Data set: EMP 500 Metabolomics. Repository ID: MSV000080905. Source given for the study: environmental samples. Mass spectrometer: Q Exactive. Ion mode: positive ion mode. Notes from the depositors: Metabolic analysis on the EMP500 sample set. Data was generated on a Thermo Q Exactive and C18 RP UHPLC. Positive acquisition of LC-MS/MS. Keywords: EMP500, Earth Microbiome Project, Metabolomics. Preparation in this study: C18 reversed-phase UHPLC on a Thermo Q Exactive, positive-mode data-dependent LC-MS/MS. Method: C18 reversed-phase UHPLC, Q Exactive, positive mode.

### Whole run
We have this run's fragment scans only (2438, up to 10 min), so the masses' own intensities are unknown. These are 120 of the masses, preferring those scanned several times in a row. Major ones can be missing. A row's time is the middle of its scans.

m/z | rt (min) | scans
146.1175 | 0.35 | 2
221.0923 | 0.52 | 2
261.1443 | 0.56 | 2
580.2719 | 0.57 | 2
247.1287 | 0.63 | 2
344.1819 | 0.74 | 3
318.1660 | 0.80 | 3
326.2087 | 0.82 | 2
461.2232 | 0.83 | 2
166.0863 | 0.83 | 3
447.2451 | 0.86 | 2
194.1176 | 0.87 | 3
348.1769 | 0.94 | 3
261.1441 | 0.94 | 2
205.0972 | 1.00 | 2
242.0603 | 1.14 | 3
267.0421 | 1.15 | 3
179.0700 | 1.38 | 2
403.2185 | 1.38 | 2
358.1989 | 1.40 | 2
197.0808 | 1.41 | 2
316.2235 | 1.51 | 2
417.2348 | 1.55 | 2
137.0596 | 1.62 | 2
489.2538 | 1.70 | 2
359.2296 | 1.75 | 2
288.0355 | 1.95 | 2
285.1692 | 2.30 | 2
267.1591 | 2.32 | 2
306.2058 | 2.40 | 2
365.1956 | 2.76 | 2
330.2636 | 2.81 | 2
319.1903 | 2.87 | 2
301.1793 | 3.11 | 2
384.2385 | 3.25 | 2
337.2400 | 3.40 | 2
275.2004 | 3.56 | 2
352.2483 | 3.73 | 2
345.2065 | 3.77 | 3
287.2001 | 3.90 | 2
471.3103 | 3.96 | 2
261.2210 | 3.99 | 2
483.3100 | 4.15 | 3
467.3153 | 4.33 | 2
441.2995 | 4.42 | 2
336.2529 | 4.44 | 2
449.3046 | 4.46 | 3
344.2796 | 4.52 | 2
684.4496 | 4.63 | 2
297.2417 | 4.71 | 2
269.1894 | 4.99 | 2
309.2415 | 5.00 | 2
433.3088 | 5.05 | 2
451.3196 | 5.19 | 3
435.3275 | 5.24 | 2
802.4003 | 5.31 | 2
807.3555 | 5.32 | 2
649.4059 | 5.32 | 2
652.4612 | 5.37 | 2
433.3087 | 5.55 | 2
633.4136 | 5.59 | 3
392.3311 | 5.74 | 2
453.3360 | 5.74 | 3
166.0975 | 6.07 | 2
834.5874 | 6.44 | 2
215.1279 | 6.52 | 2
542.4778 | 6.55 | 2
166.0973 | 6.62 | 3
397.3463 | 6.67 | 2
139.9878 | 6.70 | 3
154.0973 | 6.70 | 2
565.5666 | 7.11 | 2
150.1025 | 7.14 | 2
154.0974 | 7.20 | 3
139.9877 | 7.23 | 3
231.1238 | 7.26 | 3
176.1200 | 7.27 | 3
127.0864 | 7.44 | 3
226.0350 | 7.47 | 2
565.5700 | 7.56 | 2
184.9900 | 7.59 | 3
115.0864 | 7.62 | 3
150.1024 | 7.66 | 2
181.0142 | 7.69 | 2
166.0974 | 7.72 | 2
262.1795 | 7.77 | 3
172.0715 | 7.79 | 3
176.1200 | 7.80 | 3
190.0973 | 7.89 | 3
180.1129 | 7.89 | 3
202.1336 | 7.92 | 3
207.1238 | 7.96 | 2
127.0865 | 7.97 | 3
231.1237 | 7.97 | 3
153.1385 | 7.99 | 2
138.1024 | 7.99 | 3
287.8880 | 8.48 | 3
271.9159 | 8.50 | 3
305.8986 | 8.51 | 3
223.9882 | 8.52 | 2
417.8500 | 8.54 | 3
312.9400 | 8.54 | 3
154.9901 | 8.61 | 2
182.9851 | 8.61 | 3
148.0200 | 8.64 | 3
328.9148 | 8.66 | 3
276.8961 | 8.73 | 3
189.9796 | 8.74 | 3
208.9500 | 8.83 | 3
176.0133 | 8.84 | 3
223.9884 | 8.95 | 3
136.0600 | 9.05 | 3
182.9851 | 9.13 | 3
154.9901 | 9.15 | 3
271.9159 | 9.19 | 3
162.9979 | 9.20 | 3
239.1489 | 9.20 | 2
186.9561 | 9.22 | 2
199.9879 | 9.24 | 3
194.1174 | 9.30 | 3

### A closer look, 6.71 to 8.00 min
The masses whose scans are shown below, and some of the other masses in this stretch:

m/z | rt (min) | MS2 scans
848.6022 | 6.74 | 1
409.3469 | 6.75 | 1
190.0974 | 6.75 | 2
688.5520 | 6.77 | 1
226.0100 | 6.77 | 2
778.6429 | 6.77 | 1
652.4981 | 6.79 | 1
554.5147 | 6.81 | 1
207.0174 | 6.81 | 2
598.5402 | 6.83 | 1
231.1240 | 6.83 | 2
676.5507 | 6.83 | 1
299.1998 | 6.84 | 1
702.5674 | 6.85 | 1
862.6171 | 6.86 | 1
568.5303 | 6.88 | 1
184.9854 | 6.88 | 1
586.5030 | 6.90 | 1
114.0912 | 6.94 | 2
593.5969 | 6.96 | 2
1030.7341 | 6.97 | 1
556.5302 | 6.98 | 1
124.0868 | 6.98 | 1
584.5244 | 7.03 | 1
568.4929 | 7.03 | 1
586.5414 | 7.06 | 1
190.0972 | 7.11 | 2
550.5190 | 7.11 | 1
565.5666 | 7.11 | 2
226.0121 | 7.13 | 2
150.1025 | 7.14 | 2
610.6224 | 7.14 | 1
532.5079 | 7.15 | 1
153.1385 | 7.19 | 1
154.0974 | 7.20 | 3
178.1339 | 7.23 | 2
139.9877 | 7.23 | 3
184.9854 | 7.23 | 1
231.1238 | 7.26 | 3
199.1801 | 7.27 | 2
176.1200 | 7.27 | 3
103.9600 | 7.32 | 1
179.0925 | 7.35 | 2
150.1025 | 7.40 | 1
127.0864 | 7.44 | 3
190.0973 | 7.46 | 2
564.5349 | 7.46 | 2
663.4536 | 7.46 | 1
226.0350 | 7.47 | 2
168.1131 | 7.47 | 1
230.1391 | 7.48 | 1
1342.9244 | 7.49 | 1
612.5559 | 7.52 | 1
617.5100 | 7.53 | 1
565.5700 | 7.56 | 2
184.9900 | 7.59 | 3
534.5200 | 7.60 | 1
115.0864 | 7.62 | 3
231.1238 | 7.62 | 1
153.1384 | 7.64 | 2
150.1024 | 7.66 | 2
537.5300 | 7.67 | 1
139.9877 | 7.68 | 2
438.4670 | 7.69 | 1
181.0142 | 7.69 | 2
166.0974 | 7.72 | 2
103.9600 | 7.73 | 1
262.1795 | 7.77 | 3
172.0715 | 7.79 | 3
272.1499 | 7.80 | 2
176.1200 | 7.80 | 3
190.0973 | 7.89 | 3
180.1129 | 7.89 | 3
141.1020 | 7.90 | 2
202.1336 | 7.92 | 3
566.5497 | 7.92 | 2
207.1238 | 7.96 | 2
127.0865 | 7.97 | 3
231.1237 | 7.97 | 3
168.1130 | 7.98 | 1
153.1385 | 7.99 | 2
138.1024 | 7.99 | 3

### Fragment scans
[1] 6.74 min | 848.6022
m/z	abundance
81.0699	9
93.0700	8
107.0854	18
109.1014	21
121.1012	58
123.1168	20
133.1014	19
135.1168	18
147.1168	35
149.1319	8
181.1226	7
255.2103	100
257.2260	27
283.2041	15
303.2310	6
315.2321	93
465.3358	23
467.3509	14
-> Fragments with one fitting formula: 149.1319 C11H17+, 123.1168 C9H15+, 109.1014 C8H13+, 107.0854 C8H11+, 93.0700 C7H9+, 81.0699 C6H9+.

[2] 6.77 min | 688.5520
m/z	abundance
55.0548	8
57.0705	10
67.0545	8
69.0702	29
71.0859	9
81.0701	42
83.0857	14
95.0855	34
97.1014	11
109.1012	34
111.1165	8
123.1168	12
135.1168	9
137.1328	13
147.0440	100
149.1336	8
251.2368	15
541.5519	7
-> Fragments with one fitting formula: 137.1328 C10H17+, 123.1168 C9H15+, 111.1165 C8H15+, 109.1012 C8H13+, 97.1014 C7H13+, 95.0855 C7H11+, 83.0857 C6H11+, 81.0701 C6H9+, 71.0859 C5H11+, 69.0702 C5H9+, 67.0545 C5H7+, 57.0705 C4H9+, 55.0548 C4H7+.

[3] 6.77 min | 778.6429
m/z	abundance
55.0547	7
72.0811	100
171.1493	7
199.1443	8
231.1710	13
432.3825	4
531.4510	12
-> Fragments with one fitting formula: 72.0811 C4H10N+, 55.0547 C4H7+.

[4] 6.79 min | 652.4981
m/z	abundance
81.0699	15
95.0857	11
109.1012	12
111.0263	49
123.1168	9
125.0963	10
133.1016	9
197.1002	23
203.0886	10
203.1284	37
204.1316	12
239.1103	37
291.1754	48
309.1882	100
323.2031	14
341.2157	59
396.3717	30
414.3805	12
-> Fragments with one fitting formula: 125.0963 C8H13O+, 123.1168 C9H15+, 109.1012 C8H13+, 95.0857 C7H11+, 81.0699 C6H9+.

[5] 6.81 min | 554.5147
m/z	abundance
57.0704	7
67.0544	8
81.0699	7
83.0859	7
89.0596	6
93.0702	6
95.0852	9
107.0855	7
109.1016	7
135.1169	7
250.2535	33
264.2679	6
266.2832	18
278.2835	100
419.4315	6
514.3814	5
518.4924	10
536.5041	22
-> Likely formula C34H67NO4 ([M+H]+, ion C34H68NO4+).
Peak formulas, by exact mass:
  57.0704: C4H9+
  67.0544: C5H7+
  81.0699: C6H9+
  83.0859: C6H11+
  93.0702: C7H9+
  95.0852: C7H11+
  107.0855: C8H11+
  109.1016: C8H13+
  250.2535: C17H32N+
  264.2679: C18H34N+
  266.2832: C18H36N+
  278.2835: C19H36N+
  518.4924: C34H64NO2+ (2 H2O lost)
  536.5041: C34H66NO3+ (H2O lost)

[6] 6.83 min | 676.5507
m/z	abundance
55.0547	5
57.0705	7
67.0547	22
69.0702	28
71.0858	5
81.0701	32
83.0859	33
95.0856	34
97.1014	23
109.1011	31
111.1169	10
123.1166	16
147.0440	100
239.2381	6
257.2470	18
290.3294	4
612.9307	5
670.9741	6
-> Ion formula probably C41H74NO6+.
Peak formulas, by exact mass:
  55.0547: C4H7+
  57.0705: C4H9+
  67.0547: C5H7+
  69.0702: C5H9+
  71.0858: C5H11+
  81.0701: C6H9+
  83.0859: C6H11+
  95.0856: C7H11+
  97.1014: C7H13+
  109.1011: C8H13+
  111.1169: C8H15+
  123.1166: C9H15+
  147.0440: C9H7O2+
  239.2381: C16H31O+
  257.2470: C16H33O2+

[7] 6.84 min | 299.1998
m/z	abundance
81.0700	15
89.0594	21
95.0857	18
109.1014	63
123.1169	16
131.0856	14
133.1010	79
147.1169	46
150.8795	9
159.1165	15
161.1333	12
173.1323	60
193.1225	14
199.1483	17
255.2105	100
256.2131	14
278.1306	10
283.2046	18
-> Ion formula probably C20H27O2+.
Peak formulas, by exact mass:
  81.0700: C6H9+
  95.0857: C7H11+
  109.1014: C8H13+ (C12H14O2 lost)
  123.1169: C9H15+ (C11H12O2 lost)
  131.0856: C10H11+ (C10H16O2 lost)
  161.1333: C12H17+ (C8H10O2 lost)
  173.1323: C13H17+ (C7H10O2 lost)
  193.1225: C12H17O2+ (C8H10 lost)
  199.1483: C15H19+ (C5H8O2 lost)
  255.2105: C19H27+ (CO2 lost)

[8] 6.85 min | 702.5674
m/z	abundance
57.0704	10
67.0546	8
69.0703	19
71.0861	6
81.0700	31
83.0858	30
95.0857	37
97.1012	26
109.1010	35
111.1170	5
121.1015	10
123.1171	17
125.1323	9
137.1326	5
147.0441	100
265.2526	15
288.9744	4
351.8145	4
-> Fragments with one fitting formula: 125.1323 C9H17+, 123.1171 C9H15+, 111.1170 C8H15+, 109.1010 C8H13+, 97.1012 C7H13+, 95.0857 C7H11+, 83.0858 C6H11+, 81.0700 C6H9+, 71.0861 C5H11+, 69.0703 C5H9+, 67.0546 C5H7+, 57.0704 C4H9+.

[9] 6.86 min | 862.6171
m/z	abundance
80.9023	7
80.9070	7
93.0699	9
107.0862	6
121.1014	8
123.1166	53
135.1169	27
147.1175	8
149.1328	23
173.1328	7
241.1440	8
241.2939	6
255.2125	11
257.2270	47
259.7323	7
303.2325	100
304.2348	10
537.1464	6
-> Fragments with one fitting formula: 173.1328 C13H17+, 149.1328 C11H17+, 123.1166 C9H15+, 107.0862 C8H11+, 93.0699 C7H9+.

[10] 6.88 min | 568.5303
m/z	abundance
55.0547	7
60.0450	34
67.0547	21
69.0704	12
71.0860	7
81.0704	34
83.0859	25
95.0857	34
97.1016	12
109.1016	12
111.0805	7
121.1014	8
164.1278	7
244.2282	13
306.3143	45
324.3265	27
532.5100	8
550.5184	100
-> Tentatively the lipid Cer 35:1;O3 (C35H69NO4, [M+H]+).
Peak formulas, by exact mass:
  55.0547: C4H7+
  60.0450: C2H6NO+
  67.0547: C5H7+
  69.0704: C5H9+
  71.0860: C5H11+
  81.0704: C6H9+
  83.0859: C6H11+
  95.0857: C7H11+
  97.1016: C7H13+
  109.1016: C8H13+
  111.0805: C7H11O+
  164.1278: C7H18NO3+
  244.2282: C14H30NO2+
  306.3143: C21H40N+
  324.3265: C21H42NO+
  532.5100: C35H66NO2+ (2 H2O lost)
  550.5184: C35H68NO3+ (H2O lost)

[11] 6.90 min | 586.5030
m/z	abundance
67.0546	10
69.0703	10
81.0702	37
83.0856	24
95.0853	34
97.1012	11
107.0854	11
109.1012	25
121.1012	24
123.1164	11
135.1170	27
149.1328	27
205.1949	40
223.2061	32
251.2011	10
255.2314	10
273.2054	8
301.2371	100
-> Ion formula probably C34H68NO6+.
Peak formulas, by exact mass:
  67.0546: C5H7+
  69.0703: C5H9+
  81.0702: C6H9+
  83.0856: C6H11+
  95.0853: C7H11+
  97.1012: C7H13+
  107.0854: C8H11+
  109.1012: C8H13+
  123.1164: C9H15+
  149.1328: C11H17+
  205.1949: C15H25+
  223.2061: C15H27O+
  251.2011: C16H27O2+
  255.2314: C16H31O2+
  273.2054: C15H29O4+
  301.2371: C17H33O4+

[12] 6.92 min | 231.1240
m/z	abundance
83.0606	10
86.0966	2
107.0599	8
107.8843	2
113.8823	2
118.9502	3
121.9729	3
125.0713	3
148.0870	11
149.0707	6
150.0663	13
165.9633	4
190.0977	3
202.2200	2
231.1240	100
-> Likely formula C12H14N4O ([M+H]+, ion C12H15N4O+).
Possible structures for C12H14N4O [M+H]+ (probability):
  0.06 Cc1cc(-n2c(C)nc(C)cc2=O)nc(C)n1 (in silico)
  0.04 Cc1cc(N2N=C(C3CC3)CC2=O)nc(C)n1
  0.90 something else
Peak formulas, by exact mass:
  83.0606: C4H7N2+ (C8H8N2O lost)
  107.0599: C6H7N2+ (C6H8N2O lost)
  125.0713: C6H9N2O+ (C6H6N2 lost)
  148.0870: C8H10N3+ (C4H5NO lost)
  149.0707: C8H9N2O+ (C4H6N2 lost)
  150.0663: C7H8N3O+ (C5H7N lost)
  190.0977: C10H12N3O+ (C2H3N lost)
  231.1240: precursor

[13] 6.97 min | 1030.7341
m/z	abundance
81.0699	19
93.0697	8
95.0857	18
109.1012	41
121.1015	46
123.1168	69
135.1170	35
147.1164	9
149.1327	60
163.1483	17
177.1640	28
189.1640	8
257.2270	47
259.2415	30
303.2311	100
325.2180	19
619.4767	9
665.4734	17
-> Fragments with one fitting formula: 163.1483 C12H19+, 149.1327 C11H17+, 123.1168 C9H15+, 109.1012 C8H13+, 95.0857 C7H11+, 93.0697 C7H9+, 81.0699 C6H9+.

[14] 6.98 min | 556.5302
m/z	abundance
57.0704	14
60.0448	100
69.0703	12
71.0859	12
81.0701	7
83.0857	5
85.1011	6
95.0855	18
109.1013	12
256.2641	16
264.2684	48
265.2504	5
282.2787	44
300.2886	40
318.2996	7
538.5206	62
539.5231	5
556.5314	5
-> Tentatively the lipid Cer 34:0;O3 (C34H69NO4, [M+H]+).
Peak formulas, by exact mass:
  57.0704: C4H9+
  60.0448: C2H6NO+
  69.0703: C5H9+
  71.0859: C5H11+
  81.0701: C6H9+
  83.0857: C6H11+
  85.1011: C6H13+
  95.0855: C7H11+
  109.1013: C8H13+
  256.2641: C16H34NO+
  264.2684: C18H34N+
  282.2787: C18H36NO+
  300.2886: C18H38NO2+
  318.2996: C18H40NO3+
  538.5206: C34H68NO3+ (H2O lost)
  556.5314: precursor

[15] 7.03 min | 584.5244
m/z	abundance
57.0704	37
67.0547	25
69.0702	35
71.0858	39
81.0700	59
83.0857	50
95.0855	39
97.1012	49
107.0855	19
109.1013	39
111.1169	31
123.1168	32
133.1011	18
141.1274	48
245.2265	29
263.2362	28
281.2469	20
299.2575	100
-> Likely formula C35H66O5 ([M+NH4]+, ion C35H70NO5+).
Peak formulas, by exact mass:
  57.0704: C4H9+
  67.0547: C5H7+
  69.0702: C5H9+
  71.0858: C5H11+
  81.0700: C6H9+
  83.0857: C6H11+
  95.0855: C7H11+
  97.1012: C7H13+
  107.0855: C8H11+
  109.1013: C8H13+
  111.1169: C8H15+
  123.1168: C9H15+
  141.1274: C9H17O+
  245.2265: C18H29+
  263.2362: C18H31O+
  281.2469: C18H33O2+
  299.2575: C18H35O3+

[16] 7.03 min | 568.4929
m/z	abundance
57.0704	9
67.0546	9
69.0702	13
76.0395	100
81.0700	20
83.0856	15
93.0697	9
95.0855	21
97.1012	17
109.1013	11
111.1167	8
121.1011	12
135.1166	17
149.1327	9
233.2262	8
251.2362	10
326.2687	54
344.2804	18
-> The ion is C34H66NO5+. Likely class: Carboxylic acids and derivatives.
Peak formulas, by exact mass:
  57.0704: C4H9+
  67.0546: C5H7+
  69.0702: C5H9+
  76.0395: C2H6NO2+
  81.0700: C6H9+
  83.0856: C6H11+
  93.0697: C7H9+
  95.0855: C7H11+
  97.1012: C7H13+
  109.1013: C8H13+
  111.1167: C8H15+
  149.1327: C11H17+
  233.2262: C17H29+
  251.2362: C17H31O+
  326.2687: C19H36NO3+
  344.2804: C19H38NO4+

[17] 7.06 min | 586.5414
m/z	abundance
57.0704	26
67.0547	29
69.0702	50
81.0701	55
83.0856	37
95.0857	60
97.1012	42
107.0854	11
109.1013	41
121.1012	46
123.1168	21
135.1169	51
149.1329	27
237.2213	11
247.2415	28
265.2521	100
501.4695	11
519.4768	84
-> Ion formula probably C35H72NO5+.
Peak formulas, by exact mass:
  57.0704: C4H9+
  67.0547: C5H7+
  69.0702: C5H9+
  81.0701: C6H9+
  83.0856: C6H11+
  95.0857: C7H11+
  97.1012: C7H13+
  107.0854: C8H11+
  109.1013: C8H13+
  123.1168: C9H15+
  149.1329: C11H17+
  237.2213: C16H29O+
  247.2415: C18H31+
  265.2521: C18H33O+
  501.4695: C34H61O2+
  519.4768: C34H63O3+

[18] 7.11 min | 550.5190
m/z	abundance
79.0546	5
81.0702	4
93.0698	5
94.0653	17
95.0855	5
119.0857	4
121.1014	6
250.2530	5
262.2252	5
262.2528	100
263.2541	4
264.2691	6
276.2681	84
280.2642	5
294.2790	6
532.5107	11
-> Likely formula C35H67NO3 ([M+H]+, ion C35H68NO3+).
Peak formulas, by exact mass:
  79.0546: C6H7+
  81.0702: C6H9+
  93.0698: C7H9+
  94.0653: C6H8N+
  95.0855: C7H11+
  119.0857: C9H11+
  250.2530: C17H32N+
  262.2528: C18H32N+
  264.2691: C18H34N+
  276.2681: C19H34N+
  280.2642: C18H34NO+
  294.2790: C19H36NO+
  532.5107: C35H66NO2+ (H2O lost)

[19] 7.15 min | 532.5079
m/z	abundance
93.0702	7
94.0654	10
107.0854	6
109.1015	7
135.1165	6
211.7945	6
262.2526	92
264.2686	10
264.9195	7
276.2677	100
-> Appears at about the same time as scan 18, and together they fit one molecule, C35H67NO3, as [M+H]+ there and [M+H-H2O]+ here. That would make the ion C35H66NO2+.
Peak formulas, by exact mass:
  93.0702: C7H9+
  94.0654: C6H8N+
  107.0854: C8H11+
  109.1015: C8H13+
  262.2526: C18H32N+
  264.2686: C18H34N+
  276.2677: C19H34N+

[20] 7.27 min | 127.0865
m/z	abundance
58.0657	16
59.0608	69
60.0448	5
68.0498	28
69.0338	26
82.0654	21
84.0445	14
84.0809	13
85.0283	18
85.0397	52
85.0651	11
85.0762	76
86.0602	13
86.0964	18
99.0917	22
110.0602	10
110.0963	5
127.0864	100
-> The ion is C6H11N2O+.
Peak formulas, by exact mass:
  58.0657: C3H8N+ (C3H3NO lost)
  59.0608: C2H7N2+ (C4H4O lost)
  60.0448: C2H6NO+ (C4H5N lost)
  68.0498: C4H6N+ (C2H5NO lost)
  69.0338: C4H5O+ (C2H6N2 lost)
  82.0654: C5H8N+ (CH3NO lost)
  84.0445: C4H6NO+ (C2H5N lost)
  84.0809: C5H10N+ (HNCO lost)
  85.0397: C3H5N2O+ (C3H6 lost)
  85.0651: C5H9O+ (CH2N2 lost)
  85.0762: C4H9N2+ (C2H2O lost)
  86.0602: C4H8NO+ (C2H3N lost)
  99.0917: C5H11N2+ (CO lost)
  110.0602: C6H8NO+ (NH3 lost)
  127.0864: precursor

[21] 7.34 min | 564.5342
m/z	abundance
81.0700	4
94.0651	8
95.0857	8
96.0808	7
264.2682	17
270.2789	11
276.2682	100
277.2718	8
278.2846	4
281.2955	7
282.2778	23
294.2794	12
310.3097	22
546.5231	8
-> Tentatively the lipid Cer 36:2;O2 (C36H69NO3, [M+H]+).
Peak formulas, by exact mass:
  81.0700: C6H9+
  94.0651: C6H8N+
  95.0857: C7H11+
  96.0808: C6H10N+
  264.2682: C18H34N+
  270.2789: C17H36NO+
  276.2682: C19H34N+
  278.2846: C19H36N+
  282.2778: C18H36NO+
  294.2794: C19H36NO+
  310.3097: C20H40NO+
  546.5231: C36H68NO2+ (H2O lost)

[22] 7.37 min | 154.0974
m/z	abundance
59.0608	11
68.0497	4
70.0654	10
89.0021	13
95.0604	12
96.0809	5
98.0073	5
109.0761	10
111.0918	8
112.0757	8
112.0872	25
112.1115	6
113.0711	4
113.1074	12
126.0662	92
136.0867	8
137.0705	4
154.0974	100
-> Likely formula C7H11N3O ([M+H]+, ion C7H12N3O+).
Possible structures for C7H11N3O [M+H]+ (probability):
  0.34 N-Acetylhistamine, CC(=O)NCCc1c[nH]cn1
  0.66 something else
Peak formulas, by exact mass:
  59.0608: C2H7N2+ (C5H5NO lost)
  68.0497: C4H6N+ (C3H6N2O lost)
  70.0654: C4H8N+ (C3H4N2O lost)
  95.0604: C5H7N2+ (C2H5NO lost)
  96.0809: C6H10N+ (CH2N2O lost)
  109.0761: C6H9N2+ (CH3NO lost)
  111.0918: C6H11N2+ (HNCO lost)
  112.0757: C6H10NO+ (CH2N2 lost)
  112.0872: C5H10N3+ (C2H2O lost)
  113.0711: C5H9N2O+ (C2H3N lost)
  126.0662: C5H8N3O+ (C2H4 lost)
  136.0867: C7H10N3+ (H2O lost)
  137.0705: C7H9N2O+ (NH3 lost)
  154.0974: precursor

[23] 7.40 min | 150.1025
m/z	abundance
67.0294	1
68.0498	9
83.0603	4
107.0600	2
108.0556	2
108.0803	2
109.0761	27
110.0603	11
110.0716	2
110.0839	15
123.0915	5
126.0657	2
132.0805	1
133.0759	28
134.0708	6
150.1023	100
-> The ion is C8H12N3+.
Peak formulas, by exact mass:
  67.0294: C3H3N2+ (C5H9N lost)
  68.0498: C4H6N+ (C4H6N2 lost)
  83.0603: C4H7N2+ (C4H5N lost)
  107.0600: C6H7N2+ (C2H5N lost)
  108.0556: C5H6N3+ (C3H6 lost)
  108.0803: C7H10N+ (CH2N2 lost)
  109.0761: C6H9N2+ (C2H3N lost)
  110.0716: C5H8N3+ (C3H4 lost)
  123.0915: C7H11N2+ (HCN lost)
  133.0759: C8H9N2+ (NH3 lost)
  134.0708: C7H8N3+ (CH4 lost)
  150.1023: precursor

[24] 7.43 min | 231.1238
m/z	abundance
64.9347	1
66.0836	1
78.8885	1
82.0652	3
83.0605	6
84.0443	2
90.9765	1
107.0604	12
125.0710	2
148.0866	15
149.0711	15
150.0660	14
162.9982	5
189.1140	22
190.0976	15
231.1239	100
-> The ion is C12H15N4O+.
Peak formulas, by exact mass:
  82.0652: C5H8N+ (C7H7N3O lost)
  83.0605: C4H7N2+ (C8H8N2O lost)
  84.0443: C4H6NO+ (C8H9N3 lost)
  107.0604: C6H7N2+ (C6H8N2O lost)
  125.0710: C6H9N2O+ (C6H6N2 lost)
  148.0866: C8H10N3+ (C4H5NO lost)
  149.0711: C8H9N2O+ (C4H6N2 lost)
  150.0660: C7H8N3O+ (C5H7N lost)
  189.1140: C10H13N4+ (C2H2O lost)
  190.0976: C10H12N3O+ (C2H3N lost)
  231.1239: precursor

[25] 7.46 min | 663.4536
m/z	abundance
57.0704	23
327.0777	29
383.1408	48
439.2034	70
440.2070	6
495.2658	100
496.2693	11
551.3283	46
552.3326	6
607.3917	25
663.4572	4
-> Neutral formula C42H63O4P ([M+H]+); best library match Tris(2,4-di-tert-butylphenyl)phosphate, SMILES CC(C)(C)c1ccc(OP(=O)(Oc2ccc(C(C)(C)C)cc2C(C)(C)C)Oc2ccc(C(C)(C)C)cc2C(C)(C)C)c(C(C)(C)C)c1.
Peak formulas, by exact mass:
  327.0777: C18H16O4P+
  383.1408: C22H24O4P+
  439.2034: C26H32O4P+
  495.2658: C30H40O4P+ (C12H24 lost)
  551.3283: C34H48O4P+ (C8H16 lost)
  607.3917: C38H56O4P+ (C4H8 lost)
  663.4572: precursor

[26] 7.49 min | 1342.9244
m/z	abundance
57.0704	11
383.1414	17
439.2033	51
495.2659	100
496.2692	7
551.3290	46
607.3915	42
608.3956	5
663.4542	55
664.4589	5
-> Elutes with scan 25, and together they fit one molecule, C42H63O4P, as [M+H]+ there and [2M+NH4]+ here. Likely Tris(2,4-di-tert-butylphenyl)phosphate, CC(C)(C)c1ccc(OP(=O)(Oc2ccc(C(C)(C)C)cc2C(C)(C)C)Oc2ccc(C(C)(C)C)cc2C(C)(C)C)c(C(C)(C)C)c1 (C42H63O4P, [2M+NH4]+). Likely class: Organic phosphoric acids and derivatives. Another ion of the same compound would help confirm this.
Peak formulas, by exact mass:
  57.0704: C4H9+ from *C(C)(C)C

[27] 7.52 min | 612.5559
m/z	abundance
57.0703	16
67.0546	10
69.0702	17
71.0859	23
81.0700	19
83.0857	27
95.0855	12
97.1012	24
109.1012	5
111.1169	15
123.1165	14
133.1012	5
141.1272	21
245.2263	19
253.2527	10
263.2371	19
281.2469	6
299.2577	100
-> Likely formula C37H70O5 ([M+NH4]+, ion C37H74NO5+).
Peak formulas, by exact mass:
  57.0703: C4H9+
  67.0546: C5H7+
  69.0702: C5H9+
  71.0859: C5H11+
  81.0700: C6H9+
  83.0857: C6H11+
  95.0855: C7H11+
  97.1012: C7H13+
  109.1012: C8H13+
  111.1169: C8H15+
  123.1165: C9H15+
  141.1272: C9H17O+
  245.2263: C18H29+
  253.2527: C17H33O+
  263.2371: C18H31O+
  281.2469: C18H33O2+
  299.2577: C18H35O3+

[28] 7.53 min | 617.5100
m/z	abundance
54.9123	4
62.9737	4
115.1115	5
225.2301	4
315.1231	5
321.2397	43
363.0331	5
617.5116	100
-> Appears at about the same time as scan 27, and together they fit one molecule, C37H70O5, as [M+NH4]+ there and [M+Na]+ here. The ion is then C37H70NaO5+.
Peak formulas, by exact mass:
  115.1115: C7H15O+
  321.2397: C18H34NaO3+
  617.5116: precursor

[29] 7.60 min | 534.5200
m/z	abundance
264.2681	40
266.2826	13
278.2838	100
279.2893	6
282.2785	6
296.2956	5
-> Lipid Cer 35:1;O2 (C35H69NO3, [M+H-H2O]+); chains and positions are not fixed.
Peak formulas, by exact mass:
  264.2681: C18H34N+
  278.2838: C19H36N+
  282.2785: C18H36NO+
  296.2956: C19H38NO+

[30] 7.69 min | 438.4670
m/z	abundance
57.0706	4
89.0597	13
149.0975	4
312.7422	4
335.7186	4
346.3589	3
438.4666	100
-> Fragments with one fitting formula: 89.0597 C4H9O2+, 57.0706 C4H9+. Often a marker: 89.0597 (polyethylene glycol unit); isomers are possible.

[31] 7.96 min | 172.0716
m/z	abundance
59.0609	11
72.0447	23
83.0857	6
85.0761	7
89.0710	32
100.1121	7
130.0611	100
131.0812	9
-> Likely formula C6H9N3O3 ([M+H]+, ion C6H10N3O3+).
Possible structures for C6H9N3O3 [M+H]+ (probability):
  0.09 CC(=O)NC1CNC(=O)NC1=O (in silico)
  0.08 N-(4-methyl-2,5-dioxoimidazolidin-4-yl)acetamide, CC(=O)NC1(C)NC(=O)NC1=O
  0.07 N-[(2,5-dioxoimidazolidin-4-yl)methyl]acetamide, CC(=O)NCC1NC(=O)NC1=O
  0.05 N-(3-methyl-2,5-dioxoimidazolidin-4-yl)acetamide, CC(=O)NC1C(=O)NC(=O)N1C
  0.71 something else
Peak formulas, by exact mass:
  59.0609: C2H7N2+ (C4H3NO3 lost)
  72.0447: C3H6NO+ (C3H4N2O2 lost)
  85.0761: C4H9N2+ (C2HNO3 lost)
  89.0710: C3H9N2O+ (C3HNO2 lost)
  130.0611: C4H8N3O2+ (C2H2O lost)

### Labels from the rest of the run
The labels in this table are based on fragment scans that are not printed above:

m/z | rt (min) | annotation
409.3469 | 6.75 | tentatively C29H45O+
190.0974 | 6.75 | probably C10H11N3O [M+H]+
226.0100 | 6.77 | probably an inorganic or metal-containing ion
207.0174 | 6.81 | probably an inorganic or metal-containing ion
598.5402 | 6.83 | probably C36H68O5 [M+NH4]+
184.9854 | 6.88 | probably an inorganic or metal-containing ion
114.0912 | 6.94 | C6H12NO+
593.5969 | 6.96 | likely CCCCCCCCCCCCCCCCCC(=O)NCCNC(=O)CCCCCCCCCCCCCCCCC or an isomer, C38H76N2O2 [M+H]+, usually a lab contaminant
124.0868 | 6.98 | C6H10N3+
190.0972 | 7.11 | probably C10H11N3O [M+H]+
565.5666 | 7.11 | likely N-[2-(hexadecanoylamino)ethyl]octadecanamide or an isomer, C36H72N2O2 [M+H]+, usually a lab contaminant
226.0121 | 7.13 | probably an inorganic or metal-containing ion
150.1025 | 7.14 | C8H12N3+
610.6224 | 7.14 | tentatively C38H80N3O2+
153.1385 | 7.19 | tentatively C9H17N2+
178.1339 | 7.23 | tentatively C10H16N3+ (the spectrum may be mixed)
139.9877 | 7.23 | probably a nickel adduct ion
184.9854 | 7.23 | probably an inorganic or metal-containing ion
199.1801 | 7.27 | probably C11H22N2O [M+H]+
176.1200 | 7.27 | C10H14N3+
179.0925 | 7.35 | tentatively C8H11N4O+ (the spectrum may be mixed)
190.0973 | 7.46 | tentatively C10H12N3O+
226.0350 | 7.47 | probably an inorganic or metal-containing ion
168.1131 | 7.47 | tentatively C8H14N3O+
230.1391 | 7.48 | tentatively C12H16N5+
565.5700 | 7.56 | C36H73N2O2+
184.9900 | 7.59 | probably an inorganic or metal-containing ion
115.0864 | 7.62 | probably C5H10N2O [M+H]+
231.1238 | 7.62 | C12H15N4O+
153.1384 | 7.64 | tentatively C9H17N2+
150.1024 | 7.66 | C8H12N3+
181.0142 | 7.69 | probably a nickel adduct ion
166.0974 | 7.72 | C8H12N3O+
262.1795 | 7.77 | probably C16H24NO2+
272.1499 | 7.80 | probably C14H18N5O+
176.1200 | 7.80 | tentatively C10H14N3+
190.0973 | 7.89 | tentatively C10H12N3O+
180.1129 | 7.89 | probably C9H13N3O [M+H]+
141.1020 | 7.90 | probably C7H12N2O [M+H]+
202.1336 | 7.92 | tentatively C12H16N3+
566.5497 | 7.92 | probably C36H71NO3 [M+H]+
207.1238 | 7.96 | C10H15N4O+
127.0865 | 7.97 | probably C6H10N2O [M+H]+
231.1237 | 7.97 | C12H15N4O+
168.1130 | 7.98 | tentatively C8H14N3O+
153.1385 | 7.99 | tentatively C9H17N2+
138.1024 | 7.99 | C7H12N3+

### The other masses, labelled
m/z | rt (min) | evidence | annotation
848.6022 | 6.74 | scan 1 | not assigned
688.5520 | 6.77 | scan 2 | not assigned
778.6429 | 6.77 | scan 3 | not assigned
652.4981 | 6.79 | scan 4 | not assigned
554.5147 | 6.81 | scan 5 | probably C34H67NO4 [M+H]+
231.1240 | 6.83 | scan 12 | probably C12H14N4O [M+H]+
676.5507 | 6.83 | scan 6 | tentatively C41H74NO6+
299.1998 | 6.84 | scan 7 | tentatively C20H27O2+
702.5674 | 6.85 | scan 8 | not assigned
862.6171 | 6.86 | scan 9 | not assigned
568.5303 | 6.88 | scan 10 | tentatively Cer 35:1;O3, C35H69NO4 [M+H]+
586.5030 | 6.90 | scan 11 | tentatively C34H68NO6+
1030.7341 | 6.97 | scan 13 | not assigned
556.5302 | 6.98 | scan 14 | tentatively Cer 34:0;O3, C34H69NO4 [M+H]+
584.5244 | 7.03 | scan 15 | probably C35H66O5 [M+NH4]+
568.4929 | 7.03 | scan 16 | C34H66NO5+
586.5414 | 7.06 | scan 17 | tentatively C35H72NO5+
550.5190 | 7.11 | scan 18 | probably C35H67NO3 [M+H]+
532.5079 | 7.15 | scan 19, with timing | probably [M+H-H2O]+ of the molecule that gives 550.5190 (C35H67NO3)
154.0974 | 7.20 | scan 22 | probably C7H11N3O [M+H]+
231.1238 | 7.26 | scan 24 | C12H15N4O+
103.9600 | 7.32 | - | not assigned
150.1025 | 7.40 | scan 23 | C8H12N3+
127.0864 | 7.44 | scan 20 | C6H11N2O+
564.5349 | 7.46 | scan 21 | tentatively Cer 36:2;O2, C36H69NO3 [M+H]+
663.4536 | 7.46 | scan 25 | putatively Tris(2,4-di-tert-butylphenyl)phosphate, C42H63O4P [M+H]+, usually a lab contaminant
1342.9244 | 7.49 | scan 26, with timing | probably [2M+NH4]+ of the molecule that gives 663.4536 (putatively Tris(2,4-di-tert-butylphenyl)phosphate), usually a lab contaminant
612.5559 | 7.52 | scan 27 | probably C37H70O5 [M+NH4]+
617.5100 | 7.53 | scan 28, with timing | probably [M+Na]+ of the molecule that gives 612.5559 (C37H70O5)
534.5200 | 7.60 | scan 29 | Cer 35:1;O2, C35H69NO3 [M+H-H2O]+
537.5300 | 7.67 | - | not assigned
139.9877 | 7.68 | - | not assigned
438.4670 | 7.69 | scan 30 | not assigned
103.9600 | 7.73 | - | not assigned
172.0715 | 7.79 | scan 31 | probably C6H9N3O3 [M+H]+

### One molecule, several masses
- At 7.11 min, 2 masses probably come from one molecule, C35H67NO3: 550.5190 [M+H]+ and 532.5079 [M+H-H2O]+.
- At 7.46 min, 2 masses probably come from one molecule, putatively Tris(2,4-di-tert-butylphenyl)phosphate (C42H63O4P), usually a lab contaminant: 663.4536 [M+H]+ and 1342.9244 [2M+NH4]+.
- At 7.52 min, 2 masses probably come from one molecule, C37H70O5: 612.5559 [M+NH4]+ and 617.5100 [M+Na]+.